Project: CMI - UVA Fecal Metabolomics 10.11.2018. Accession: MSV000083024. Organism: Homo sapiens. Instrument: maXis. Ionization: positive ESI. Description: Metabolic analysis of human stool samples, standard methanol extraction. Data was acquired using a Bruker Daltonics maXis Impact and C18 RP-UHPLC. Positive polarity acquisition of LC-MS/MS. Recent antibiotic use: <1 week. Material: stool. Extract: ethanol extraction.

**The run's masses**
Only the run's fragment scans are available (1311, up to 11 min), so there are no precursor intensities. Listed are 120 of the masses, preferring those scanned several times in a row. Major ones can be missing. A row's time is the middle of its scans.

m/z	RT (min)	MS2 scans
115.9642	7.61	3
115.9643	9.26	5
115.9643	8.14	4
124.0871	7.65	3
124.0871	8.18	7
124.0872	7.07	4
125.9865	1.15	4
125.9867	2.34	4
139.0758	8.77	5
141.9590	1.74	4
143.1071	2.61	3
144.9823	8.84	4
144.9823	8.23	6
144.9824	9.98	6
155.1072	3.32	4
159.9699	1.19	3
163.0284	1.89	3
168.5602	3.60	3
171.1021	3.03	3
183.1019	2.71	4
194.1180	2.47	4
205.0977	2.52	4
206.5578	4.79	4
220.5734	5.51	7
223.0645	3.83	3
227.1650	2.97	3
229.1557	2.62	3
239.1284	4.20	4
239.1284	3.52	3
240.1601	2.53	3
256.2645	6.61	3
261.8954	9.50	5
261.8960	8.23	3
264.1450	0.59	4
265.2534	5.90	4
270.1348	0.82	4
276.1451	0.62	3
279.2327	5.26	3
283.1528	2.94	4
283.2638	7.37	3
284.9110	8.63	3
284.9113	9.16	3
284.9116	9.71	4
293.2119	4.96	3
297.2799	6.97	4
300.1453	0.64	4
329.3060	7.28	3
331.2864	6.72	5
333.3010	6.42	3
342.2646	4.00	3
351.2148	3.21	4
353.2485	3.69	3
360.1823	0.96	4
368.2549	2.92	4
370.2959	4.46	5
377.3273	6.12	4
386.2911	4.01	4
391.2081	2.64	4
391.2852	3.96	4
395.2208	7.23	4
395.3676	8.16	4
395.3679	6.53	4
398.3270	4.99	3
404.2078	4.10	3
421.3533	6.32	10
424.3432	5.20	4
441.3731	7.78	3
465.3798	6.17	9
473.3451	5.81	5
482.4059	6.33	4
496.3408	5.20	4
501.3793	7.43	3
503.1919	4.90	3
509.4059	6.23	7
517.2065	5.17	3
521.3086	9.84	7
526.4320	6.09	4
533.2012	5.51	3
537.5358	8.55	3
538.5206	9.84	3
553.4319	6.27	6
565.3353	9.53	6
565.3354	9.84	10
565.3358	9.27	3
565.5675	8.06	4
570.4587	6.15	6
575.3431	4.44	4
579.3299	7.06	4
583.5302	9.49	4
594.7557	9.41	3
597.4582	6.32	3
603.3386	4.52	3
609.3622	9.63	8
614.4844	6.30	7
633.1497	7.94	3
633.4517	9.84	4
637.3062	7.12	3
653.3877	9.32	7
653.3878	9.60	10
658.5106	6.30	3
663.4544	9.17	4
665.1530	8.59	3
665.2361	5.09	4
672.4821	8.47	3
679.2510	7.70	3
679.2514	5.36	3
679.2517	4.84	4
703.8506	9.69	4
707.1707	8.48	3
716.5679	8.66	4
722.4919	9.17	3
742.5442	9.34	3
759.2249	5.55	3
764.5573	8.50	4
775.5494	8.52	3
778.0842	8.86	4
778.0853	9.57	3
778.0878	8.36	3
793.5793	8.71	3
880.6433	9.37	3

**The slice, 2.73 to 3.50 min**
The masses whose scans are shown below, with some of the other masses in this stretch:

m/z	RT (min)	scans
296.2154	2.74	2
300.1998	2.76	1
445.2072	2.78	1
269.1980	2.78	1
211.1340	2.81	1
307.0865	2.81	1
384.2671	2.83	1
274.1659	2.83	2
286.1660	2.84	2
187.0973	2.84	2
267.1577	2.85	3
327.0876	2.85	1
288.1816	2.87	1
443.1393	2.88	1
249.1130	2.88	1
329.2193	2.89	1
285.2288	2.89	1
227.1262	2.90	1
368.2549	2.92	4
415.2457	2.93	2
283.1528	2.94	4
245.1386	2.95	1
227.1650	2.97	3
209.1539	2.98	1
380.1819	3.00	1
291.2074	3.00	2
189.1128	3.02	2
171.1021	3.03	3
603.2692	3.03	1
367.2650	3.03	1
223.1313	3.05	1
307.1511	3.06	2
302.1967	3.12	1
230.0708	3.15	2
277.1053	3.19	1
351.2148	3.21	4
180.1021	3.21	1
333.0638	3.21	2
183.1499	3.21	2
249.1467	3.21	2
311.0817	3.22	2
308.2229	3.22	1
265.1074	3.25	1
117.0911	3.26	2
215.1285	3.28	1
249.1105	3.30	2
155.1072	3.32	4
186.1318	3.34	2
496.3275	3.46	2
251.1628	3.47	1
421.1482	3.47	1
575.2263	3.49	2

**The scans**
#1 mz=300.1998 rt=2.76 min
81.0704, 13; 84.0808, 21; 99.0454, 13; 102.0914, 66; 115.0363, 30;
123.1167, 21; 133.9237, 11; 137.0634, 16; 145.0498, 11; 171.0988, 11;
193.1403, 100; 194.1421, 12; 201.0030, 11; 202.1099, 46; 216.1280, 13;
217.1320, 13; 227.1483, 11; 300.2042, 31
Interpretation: Low-mass fragments fit 99.0454 C5H7O2+, 84.0808 C5H10N+, 81.0704 C6H9+.

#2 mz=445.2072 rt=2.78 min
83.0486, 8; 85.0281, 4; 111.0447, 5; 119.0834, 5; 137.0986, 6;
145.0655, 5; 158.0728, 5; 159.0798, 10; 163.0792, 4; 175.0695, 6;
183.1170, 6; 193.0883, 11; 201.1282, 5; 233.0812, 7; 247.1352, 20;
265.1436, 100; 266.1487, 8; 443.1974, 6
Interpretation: Tentatively dihydrophaseic acid 4-O-glucoside, CC(C=CC1(O)C2(C)COC1(C)CC(OC1OC(CO)C(O)C(O)C1O)C2)=CC(=O)O or a related isomer (C21H32O10, [M+H]+).
Assigned peaks: 83.0486 = C5H7O+; 85.0281 = C4H5O2+; 111.0447 = C6H7O2+; 145.0655 = C10H9O+; 159.0798 = C11H11O+; 183.1170 = C14H15+; 201.1282 = C14H17O+; 233.0812 = C13H13O4+; 247.1352 = C15H19O3+; 265.1436 = C15H21O4+

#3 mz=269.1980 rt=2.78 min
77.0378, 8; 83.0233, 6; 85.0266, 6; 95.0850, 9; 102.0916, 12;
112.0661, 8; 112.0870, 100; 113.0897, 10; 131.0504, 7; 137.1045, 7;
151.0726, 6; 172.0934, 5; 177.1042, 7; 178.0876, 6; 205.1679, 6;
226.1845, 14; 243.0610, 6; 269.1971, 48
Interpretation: Low-mass fragments fit 83.0233 C3H3N2O+. Candidate ion formulas, none certain: C13H25N4O2+ 0.21.

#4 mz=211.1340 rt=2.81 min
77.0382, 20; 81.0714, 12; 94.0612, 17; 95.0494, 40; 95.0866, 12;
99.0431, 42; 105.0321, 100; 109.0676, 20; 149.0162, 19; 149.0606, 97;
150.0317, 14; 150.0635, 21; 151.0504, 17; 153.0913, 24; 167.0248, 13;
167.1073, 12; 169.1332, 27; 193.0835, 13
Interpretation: Low-mass fragments fit 95.0866 C7H11+, 81.0714 C6H9+.

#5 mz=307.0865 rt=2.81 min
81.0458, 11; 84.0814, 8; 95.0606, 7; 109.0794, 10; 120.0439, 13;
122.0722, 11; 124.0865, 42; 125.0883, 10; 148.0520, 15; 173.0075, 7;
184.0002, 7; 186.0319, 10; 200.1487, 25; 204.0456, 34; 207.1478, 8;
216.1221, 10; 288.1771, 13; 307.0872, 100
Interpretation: Ion C13H15N4O3S+, likely [M+H]+ of C13H14N4O3S; structure open. This scan alone may not settle the call.
Assigned peaks: 81.0458 = C4H5N2+; 84.0814 = C5H10N+; 95.0606 = C5H7N2+; 120.0439 = C7H6NO+; 122.0722 = C6H8N3+; 124.0865 = C6H10N3+; 148.0520 = C7H6N3O+; 186.0319 = C11H6O3+•; 204.0456 = C6H10N3O3S+; 307.0872 = C13H15N4O3S+ (precursor)
Candidates for C13H14N4O3S [M+H]+, with the chance of each: formylsulfamethin, Cc1cc(NS(=O)(=O)c2ccc(NC=O)cc2)nc(C)n1 (0.17); Cc1cc(C)nc(NS(=O)(=O)c2ccc(NC=O)cc2)n1 (0.10); C=Nc1ccc(S(=O)(=O)Nc2nc(C)cc(C)n2)cc1O (in silico) (0.07); 4-[(4,6-dimethylpyrimidin-2-yl)sulfamoyl]benzamide, Cc1cc(C)nc(NS(=O)(=O)c2ccc(C(N)=O)cc2)n1 (0.04); none of these (0.62)

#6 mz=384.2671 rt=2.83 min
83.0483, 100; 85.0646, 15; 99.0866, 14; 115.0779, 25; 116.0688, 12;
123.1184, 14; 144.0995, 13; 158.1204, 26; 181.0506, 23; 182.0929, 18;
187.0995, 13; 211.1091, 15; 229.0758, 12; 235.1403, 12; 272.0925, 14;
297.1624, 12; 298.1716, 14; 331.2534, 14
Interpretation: Low-mass fragments fit 123.1184 C9H15+.

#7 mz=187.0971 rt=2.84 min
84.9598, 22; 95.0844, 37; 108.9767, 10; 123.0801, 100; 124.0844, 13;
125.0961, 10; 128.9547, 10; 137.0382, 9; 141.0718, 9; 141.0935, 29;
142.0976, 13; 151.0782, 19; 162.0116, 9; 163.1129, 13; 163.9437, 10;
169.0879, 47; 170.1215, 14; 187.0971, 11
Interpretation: Ion C9H15O4+, likely [M+H]+ of C9H14O4; structure open.

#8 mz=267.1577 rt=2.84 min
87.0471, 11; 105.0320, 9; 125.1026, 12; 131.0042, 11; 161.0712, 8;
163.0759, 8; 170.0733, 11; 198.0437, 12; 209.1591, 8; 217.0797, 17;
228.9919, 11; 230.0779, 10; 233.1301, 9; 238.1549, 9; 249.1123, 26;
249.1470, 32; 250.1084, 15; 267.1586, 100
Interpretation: Tentative composition C15H23O4+. This scan alone may not settle the call.

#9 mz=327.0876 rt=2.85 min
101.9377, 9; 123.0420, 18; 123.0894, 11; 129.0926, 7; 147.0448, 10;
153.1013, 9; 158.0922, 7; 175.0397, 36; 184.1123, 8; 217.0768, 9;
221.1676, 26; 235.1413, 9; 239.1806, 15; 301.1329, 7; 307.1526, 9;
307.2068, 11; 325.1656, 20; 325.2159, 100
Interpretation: Tentative composition C18H15O6+. Much of the strong signal is not assigned to this ion.

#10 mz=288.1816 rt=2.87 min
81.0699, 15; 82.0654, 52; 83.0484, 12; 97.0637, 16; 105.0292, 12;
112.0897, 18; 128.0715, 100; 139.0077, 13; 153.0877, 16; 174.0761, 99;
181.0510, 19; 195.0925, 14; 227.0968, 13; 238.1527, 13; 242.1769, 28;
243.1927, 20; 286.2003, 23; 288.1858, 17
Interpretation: Ion C14H26NO5+, likely [M+H]+ of C14H25NO5; structure open.
Assigned peaks: 81.0699 = C6H9+; 82.0654 = C5H8N+; 83.0484 = C5H7O+; 128.0715 = C6H10NO2+; 174.0761 = C7H12NO4+; 242.1769 = C13H24NO3+ (loss of CH2O2)

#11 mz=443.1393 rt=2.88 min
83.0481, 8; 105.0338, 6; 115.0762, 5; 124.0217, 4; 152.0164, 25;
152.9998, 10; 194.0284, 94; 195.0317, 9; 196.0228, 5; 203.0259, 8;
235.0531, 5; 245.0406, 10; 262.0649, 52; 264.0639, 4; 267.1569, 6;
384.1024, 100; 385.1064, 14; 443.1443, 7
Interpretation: Candidate ion formulas, none certain: C21H23N4O5S+ 0.18.

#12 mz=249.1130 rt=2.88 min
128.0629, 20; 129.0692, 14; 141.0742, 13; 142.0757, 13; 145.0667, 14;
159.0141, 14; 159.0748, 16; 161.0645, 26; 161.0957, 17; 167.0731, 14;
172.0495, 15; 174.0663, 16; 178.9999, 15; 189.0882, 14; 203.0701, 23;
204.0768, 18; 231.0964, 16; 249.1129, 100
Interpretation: Tentative composition C14H17O4+.

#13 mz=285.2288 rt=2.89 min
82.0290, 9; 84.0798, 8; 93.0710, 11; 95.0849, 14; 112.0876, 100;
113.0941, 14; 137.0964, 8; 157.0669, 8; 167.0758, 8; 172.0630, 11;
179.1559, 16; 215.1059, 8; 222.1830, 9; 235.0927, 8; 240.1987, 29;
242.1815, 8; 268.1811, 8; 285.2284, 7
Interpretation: Low-mass fragments fit 82.0290 C4H4NO+. Candidate ion formulas, none certain: C14H29N4O2+ 0.12.

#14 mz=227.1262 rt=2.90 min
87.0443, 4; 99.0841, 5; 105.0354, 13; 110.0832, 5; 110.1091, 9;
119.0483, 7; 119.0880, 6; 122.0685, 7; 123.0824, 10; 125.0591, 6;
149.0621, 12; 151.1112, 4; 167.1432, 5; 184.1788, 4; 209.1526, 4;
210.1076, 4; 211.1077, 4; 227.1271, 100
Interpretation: Ion formula C10H20NaO4+; adduct and structure open. This ion alone may not settle the call.

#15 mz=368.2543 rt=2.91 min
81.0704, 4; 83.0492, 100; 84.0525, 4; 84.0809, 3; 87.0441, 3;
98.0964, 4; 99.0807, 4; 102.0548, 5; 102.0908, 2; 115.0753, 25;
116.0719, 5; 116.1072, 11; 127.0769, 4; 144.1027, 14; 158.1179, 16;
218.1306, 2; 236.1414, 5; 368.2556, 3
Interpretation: Candidate ion formulas, none certain: C19H34N3O4+ 0.29.

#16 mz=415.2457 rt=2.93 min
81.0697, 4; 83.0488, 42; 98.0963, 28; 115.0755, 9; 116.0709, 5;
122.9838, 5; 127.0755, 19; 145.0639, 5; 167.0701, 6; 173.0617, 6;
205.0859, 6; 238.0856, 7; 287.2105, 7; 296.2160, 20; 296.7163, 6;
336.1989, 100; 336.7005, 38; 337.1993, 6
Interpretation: Low-mass fragments fit 116.0709 C5H10NO2+, 98.0963 C6H12N+.

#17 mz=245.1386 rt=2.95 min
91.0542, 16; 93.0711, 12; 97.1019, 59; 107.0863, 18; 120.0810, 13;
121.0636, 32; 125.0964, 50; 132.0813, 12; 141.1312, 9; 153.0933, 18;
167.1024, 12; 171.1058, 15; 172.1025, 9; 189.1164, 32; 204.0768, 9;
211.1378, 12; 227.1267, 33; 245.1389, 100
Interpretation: Low-mass fragments fit 132.0813 C9H10N+, 120.0810 C8H10N+, 107.0863 C8H11+, 97.1019 C7H13+, 93.0711 C7H9+.

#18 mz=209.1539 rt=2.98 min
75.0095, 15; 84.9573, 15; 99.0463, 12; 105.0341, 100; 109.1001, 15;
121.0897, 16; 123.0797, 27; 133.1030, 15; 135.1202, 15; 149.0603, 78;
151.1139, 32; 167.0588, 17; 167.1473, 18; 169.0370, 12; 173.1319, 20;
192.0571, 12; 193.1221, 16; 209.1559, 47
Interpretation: Ion formula C13H21O2+; adduct and structure open.

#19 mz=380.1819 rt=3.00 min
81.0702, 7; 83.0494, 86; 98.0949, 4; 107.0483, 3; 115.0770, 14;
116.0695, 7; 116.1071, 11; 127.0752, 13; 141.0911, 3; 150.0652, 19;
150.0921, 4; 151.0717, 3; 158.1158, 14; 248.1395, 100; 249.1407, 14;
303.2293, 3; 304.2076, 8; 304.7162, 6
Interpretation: Tentative composition C18H26N3O6+. This scan alone may not settle the call.
Assigned peaks: 81.0702 = C6H9+; 83.0494 = C5H7O+; 116.1071 = C6H14NO+; 127.0752 = C7H11O2+; 248.1395 = C13H18N3O2+

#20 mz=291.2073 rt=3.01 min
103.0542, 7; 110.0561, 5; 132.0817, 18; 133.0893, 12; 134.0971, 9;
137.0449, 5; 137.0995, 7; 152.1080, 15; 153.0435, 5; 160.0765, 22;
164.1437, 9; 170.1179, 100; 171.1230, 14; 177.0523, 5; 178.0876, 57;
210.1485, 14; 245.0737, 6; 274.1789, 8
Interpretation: Tentative composition C17H27N2O2+.
Assigned peaks: 103.0542 = C8H7+; 132.0817 = C9H10N+; 133.0893 = C9H11N+•; 134.0971 = C9H12N+; 152.1080 = C9H14NO+; 160.0765 = C10H10NO+; 164.1437 = C11H18N+; 170.1179 = C9H16NO2+; 178.0876 = C10H12NO2+; 210.1485 = C12H20NO2+ (loss of C5H7N)

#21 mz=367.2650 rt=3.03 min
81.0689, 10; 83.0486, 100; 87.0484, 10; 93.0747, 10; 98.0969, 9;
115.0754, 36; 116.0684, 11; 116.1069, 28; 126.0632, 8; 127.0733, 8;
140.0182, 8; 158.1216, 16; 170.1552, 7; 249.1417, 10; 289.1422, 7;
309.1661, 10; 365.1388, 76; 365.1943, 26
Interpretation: Low-mass fragments fit 98.0969 C6H12N+.

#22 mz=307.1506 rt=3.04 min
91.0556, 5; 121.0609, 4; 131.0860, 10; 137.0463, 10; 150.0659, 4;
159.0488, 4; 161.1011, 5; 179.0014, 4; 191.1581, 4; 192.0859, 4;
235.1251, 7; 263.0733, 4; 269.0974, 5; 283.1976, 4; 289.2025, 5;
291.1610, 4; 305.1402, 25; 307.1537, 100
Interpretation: Tentative composition C15H24NaO5+. This scan alone may not settle the call.

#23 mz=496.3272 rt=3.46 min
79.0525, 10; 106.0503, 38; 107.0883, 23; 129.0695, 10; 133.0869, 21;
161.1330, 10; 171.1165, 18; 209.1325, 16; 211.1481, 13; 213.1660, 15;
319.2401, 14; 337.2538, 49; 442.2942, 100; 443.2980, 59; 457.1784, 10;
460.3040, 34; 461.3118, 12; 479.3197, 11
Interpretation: [M+H]+ of C27H45NO7; probably Ser-CA, CC(CCC(=O)NC(CO)C(=O)O)C1CCC2C3C(O)CC4CC(O)CCC4(C)C3CC(O)C12C or a near isomer. Class: Steroids and steroid derivatives.
Assigned peaks: 106.0503 = C3H8NO3+; 129.0695 = C10H9+; 161.1330 = C12H17+; 171.1165 = C13H15+; 209.1325 = C16H17+; 211.1481 = C16H19+; 213.1660 = C16H21+; 337.2538 = C24H33O+; 460.3040 = C27H42NO5+ (loss of 2 H2O); 461.3118 = C27H43NO5+•

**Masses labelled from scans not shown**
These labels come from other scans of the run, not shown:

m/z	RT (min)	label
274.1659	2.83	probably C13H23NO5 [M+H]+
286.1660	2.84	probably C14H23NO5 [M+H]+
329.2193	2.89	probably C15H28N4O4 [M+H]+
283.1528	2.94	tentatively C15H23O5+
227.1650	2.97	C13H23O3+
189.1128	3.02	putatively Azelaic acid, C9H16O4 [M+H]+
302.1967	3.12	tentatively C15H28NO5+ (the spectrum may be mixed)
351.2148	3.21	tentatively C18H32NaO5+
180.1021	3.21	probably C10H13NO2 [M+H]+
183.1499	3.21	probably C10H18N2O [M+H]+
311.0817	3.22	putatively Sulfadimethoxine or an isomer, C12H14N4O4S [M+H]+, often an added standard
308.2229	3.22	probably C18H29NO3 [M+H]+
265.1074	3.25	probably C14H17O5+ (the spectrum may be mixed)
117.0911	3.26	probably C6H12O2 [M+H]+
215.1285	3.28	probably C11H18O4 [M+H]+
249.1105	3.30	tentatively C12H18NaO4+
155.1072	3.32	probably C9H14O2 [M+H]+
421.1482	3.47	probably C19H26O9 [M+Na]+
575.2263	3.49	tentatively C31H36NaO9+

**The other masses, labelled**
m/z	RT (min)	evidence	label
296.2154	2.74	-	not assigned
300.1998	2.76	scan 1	not assigned
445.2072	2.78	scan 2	tentatively dihydrophaseic acid 4-O-glucoside or an isomer, C21H32O10 [M+H]+
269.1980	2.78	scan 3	not assigned
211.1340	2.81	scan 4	not assigned
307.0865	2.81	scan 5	probably C13H14N4O3S [M+H]+
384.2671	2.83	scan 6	not assigned
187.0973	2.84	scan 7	probably C9H14O4 [M+H]+
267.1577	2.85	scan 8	tentatively C15H23O4+
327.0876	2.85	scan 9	tentatively C18H15O6+ (the spectrum may be mixed)
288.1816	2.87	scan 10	probably C14H25NO5 [M+H]+
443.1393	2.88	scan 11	not assigned
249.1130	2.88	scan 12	tentatively C14H17O4+
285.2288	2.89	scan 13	not assigned
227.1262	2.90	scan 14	probably C10H20NaO4+
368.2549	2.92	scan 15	not assigned
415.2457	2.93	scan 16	not assigned
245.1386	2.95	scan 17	not assigned
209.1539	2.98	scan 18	probably C13H21O2+
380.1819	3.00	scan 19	tentatively C18H26N3O6+
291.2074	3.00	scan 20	tentatively C17H27N2O2+
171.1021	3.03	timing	probably [M+H-H2O]+ of the molecule that gives 189.1128 (putatively Azelaic acid)
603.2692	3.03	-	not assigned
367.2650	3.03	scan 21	not assigned
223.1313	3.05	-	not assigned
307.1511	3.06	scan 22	tentatively C15H24NaO5+
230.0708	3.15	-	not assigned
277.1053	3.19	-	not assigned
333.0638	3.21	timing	probably [M+Na]+ of the molecule that gives 311.0817 (putatively Sulfadimethoxine or an isomer), often an added standard
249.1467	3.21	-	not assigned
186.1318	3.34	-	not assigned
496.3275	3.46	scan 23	likely Ser-CA or an isomer, C27H45NO7 [M+H]+
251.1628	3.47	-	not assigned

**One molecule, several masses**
- At 3.02 min, 2 masses probably come from one molecule, putatively Azelaic acid (C9H16O4): 189.1128 [M+H]+ and 171.1021 [M+H-H2O]+.
- At 3.22 min, 2 masses probably come from one molecule, putatively Sulfadimethoxine or an isomer (C12H14N4O4S), often an added standard: 311.0817 [M+H]+ and 333.0638 [M+Na]+.